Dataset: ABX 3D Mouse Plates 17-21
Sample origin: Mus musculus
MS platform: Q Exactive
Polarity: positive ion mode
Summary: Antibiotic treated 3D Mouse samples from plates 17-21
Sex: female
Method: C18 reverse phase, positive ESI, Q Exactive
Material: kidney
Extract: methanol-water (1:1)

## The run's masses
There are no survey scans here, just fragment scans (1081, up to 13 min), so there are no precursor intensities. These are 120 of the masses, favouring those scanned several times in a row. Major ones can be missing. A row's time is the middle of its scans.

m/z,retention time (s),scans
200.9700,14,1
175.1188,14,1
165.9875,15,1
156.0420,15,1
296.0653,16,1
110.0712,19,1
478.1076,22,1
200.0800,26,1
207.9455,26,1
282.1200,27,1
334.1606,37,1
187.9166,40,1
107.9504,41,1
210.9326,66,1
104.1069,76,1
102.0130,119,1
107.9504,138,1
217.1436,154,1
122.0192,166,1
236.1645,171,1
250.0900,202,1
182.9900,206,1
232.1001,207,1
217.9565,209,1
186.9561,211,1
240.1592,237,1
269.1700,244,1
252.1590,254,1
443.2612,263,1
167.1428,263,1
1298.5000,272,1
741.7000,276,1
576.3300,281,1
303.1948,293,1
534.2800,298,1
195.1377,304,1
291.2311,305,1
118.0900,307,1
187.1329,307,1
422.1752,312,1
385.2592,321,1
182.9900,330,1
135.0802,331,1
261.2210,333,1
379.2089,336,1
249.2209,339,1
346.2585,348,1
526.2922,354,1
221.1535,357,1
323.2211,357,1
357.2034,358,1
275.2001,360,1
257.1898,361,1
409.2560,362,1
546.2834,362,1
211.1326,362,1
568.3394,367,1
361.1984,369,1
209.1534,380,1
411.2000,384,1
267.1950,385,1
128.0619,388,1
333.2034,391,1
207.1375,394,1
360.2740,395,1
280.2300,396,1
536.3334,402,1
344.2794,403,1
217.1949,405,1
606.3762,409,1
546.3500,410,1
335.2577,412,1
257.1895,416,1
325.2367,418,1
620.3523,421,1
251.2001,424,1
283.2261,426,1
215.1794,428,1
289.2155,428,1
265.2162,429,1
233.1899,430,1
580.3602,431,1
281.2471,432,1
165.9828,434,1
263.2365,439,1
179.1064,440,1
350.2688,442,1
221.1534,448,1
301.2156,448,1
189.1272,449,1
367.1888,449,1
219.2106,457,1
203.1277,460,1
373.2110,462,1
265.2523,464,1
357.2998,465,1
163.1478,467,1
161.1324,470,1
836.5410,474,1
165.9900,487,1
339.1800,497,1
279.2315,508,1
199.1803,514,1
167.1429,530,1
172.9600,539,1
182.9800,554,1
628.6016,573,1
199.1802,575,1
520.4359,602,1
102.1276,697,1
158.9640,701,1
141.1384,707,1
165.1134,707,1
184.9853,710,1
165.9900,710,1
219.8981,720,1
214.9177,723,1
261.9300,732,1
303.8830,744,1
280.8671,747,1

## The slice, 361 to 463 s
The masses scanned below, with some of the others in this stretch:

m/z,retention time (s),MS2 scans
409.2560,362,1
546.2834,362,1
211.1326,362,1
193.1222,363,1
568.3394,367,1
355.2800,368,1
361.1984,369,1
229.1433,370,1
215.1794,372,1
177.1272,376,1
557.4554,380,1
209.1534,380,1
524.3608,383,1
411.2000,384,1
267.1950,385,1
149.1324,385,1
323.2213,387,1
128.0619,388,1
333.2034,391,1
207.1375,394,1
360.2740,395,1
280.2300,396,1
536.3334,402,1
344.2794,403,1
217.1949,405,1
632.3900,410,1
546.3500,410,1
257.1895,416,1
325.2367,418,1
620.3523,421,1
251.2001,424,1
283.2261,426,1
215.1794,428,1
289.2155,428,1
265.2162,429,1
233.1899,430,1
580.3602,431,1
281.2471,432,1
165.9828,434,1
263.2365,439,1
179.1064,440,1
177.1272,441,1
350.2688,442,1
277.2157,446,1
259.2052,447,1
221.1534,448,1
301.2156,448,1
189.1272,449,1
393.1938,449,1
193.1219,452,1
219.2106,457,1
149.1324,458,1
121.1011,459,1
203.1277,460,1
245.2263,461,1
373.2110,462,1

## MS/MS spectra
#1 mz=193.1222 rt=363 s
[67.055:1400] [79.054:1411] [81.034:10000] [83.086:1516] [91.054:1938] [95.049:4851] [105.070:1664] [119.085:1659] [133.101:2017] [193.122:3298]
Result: Assigned product ions: 133.101 C10H13+, 119.085 C9H11+, 105.070 C8H9+, 95.049 C6H7O+, 91.054 C7H7+, 81.034 C5H5O+. Composition C12H17O2+; not identified further. Estimated probability 1.00.

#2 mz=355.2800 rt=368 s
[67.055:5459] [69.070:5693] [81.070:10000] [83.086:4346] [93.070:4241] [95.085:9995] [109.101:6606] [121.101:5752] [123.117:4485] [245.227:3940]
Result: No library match. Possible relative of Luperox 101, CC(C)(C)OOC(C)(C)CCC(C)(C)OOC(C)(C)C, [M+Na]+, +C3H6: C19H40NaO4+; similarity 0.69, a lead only. Formula: undetermined. Small ions: 121.101 C9H13+, 109.101 C8H13+, 95.085 C7H11+, 81.070 C6H9+, 69.070 C5H9+.

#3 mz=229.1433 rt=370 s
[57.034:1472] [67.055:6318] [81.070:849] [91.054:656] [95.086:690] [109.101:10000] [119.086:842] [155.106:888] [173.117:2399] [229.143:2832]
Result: Peaks explained: 109.101 C8H13+, 67.055 C5H7+. Ion C12H21O4+, likely [M+H]+ of C12H20O4; structure open. Estimated probability 0.95.

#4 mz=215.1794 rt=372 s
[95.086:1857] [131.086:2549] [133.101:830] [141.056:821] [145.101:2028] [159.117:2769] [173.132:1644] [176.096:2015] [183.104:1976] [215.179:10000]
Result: Composition C16H23+; not identified further. Estimated probability 0.94.

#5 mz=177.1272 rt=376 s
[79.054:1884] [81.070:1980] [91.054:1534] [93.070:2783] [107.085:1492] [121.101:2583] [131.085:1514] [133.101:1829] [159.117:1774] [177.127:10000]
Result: Assigned ions: 159.117 C12H15+, 133.101 C10H13+, 121.101 C9H13+, 93.070 C7H9+, 81.070 C6H9+, 79.054 C6H7+. Composition C12H17O+; not identified further. Estimated probability 1.00.

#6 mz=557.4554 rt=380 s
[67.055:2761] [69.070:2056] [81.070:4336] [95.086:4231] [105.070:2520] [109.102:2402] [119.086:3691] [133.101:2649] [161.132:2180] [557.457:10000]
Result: Ion formula probably C36H61O4+. Estimated probability 0.70.

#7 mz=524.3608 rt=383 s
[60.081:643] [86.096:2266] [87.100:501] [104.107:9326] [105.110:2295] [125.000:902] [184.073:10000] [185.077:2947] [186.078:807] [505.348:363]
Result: Ion formula probably C26H53NO7P+. What was isolated is the M+2 isotope of that ion. Estimated probability 0.63.

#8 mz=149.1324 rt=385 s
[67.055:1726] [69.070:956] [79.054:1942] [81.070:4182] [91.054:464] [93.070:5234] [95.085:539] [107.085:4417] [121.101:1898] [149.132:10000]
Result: Peaks explained: 107.085 C8H11+, 93.070 C7H9+. Composition C11H17+; not identified further. Estimated probability 1.00.

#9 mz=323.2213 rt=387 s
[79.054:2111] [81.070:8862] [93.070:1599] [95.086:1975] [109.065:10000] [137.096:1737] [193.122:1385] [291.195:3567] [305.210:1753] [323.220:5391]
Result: Composition C19H31O4+; not identified further. Estimated probability 1.00.

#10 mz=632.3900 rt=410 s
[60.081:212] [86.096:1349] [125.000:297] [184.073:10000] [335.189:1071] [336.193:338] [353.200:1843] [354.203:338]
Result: Assigned product ions: 184.073 C5H15NO4P+, 86.096 C5H12N+. A weak lead: PC 24:3;O, C32H58NO9P, [M+H]+. Estimated probability 0.63.

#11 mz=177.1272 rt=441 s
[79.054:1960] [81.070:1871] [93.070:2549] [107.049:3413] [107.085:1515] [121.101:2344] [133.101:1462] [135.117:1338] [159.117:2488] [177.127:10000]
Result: Composition C12H17O+; not identified further. Estimated probability 1.00.

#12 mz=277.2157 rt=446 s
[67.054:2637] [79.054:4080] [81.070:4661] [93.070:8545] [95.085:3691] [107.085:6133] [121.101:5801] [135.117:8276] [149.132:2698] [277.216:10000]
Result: Peaks explained: 135.117 C10H15+, 107.085 C8H11+, 93.070 C7H9+. Composition C18H29O2+; not identified further. Possibly formed in the source. Estimated probability 1.00.

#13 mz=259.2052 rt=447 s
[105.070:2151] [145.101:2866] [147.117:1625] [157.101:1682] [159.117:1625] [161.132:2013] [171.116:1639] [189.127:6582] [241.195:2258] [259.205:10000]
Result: Composition C18H27O+; not identified further. Estimated probability 1.00. Class: Fatty Acyls.

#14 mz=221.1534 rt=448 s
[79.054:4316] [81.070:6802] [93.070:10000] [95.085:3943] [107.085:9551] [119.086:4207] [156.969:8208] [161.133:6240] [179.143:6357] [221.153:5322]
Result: Composition C14H21O2+; not identified further. Estimated probability 1.00.

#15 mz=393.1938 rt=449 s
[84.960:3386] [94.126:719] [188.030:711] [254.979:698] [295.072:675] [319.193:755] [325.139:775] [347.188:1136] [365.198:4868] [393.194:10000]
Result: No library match. Formula: undetermined. Precursor loses CO to 365.198, CH2O2 to 347.188, C2H2O3 to 319.193.

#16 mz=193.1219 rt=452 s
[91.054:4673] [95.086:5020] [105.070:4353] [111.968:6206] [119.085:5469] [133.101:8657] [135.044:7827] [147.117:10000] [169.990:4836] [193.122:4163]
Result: Composition C12H17O2+; not identified further. Estimated probability 0.99.

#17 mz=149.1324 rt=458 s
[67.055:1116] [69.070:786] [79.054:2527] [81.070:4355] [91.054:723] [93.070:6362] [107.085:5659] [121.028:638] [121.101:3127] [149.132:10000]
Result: Composition C11H17+; not identified further. Estimated probability 1.00.

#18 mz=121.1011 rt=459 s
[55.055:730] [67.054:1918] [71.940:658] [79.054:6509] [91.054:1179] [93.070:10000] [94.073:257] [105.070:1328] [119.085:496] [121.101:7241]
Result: Composition C9H13+; not identified further. Estimated probability 1.00.

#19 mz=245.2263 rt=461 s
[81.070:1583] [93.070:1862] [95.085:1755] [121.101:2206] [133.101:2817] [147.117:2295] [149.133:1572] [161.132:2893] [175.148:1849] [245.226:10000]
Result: Fragment formulas: 161.132 C12H17+, 147.117 C11H15+, 133.101 C10H13+, 121.101 C9H13+. Composition C18H29+; not identified further. Possibly formed in the source. Estimated probability 1.00.

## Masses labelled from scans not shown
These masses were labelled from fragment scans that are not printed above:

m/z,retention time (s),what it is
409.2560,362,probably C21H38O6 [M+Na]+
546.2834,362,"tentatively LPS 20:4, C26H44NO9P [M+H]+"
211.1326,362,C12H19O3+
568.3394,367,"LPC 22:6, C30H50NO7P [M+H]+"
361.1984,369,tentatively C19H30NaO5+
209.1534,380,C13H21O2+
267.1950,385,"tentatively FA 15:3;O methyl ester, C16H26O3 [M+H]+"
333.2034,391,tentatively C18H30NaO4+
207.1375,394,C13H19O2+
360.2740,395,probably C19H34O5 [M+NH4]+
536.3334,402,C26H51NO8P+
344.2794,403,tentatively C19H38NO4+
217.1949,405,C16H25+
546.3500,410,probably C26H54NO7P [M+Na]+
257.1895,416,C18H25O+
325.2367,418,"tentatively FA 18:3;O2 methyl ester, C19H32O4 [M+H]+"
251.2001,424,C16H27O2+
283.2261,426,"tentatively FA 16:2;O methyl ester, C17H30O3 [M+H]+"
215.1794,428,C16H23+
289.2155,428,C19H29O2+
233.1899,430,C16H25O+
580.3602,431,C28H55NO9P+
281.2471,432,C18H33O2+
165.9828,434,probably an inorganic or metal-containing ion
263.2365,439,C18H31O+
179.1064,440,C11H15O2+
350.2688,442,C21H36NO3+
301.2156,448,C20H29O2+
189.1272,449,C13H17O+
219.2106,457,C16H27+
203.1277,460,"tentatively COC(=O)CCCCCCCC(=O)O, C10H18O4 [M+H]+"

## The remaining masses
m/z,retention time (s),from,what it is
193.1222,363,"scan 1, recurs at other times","C12H17O2+ (perhaps background, or a peak's tail)"
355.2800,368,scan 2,unlabelled
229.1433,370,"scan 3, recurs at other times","probably C12H20O4 [M+H]+ (perhaps background, or a peak's tail)"
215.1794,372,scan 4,C16H23+
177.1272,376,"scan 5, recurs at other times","C12H17O+ (perhaps background, or a peak's tail)"
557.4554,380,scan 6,tentatively C36H61O4+
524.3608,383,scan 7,perhaps an isotope peak of C26H53NO7P+
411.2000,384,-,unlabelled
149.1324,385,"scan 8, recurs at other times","C11H17+ (perhaps background, or a peak's tail)"
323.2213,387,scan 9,C19H31O4+
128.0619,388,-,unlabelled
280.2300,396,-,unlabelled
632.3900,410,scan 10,"tentatively PC 24:3;O, C32H58NO9P [M+H]+"
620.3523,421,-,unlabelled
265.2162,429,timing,probably [M+H-H2O]+ of the molecule that gives 283.2261 (tentatively FA 16:2;O methyl ester)
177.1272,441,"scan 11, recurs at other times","C12H17O+ (perhaps background, or a peak's tail)"
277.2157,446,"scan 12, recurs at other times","C18H29O2+ (perhaps background, or a peak's tail)"
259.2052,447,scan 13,C18H27O+
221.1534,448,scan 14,C14H21O2+
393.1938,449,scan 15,unlabelled
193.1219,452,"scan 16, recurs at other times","C12H17O2+ (perhaps background, or a peak's tail)"
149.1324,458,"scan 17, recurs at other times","C11H17+ (perhaps background, or a peak's tail)"
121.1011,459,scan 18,C9H13+
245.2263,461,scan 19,C18H29+
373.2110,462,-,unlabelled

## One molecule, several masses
- At 426 s, 2 masses probably come from one molecule, tentatively FA 16:2;O methyl ester (C17H30O3): 283.2261 [M+H]+ and 265.2162 [M+H-H2O]+.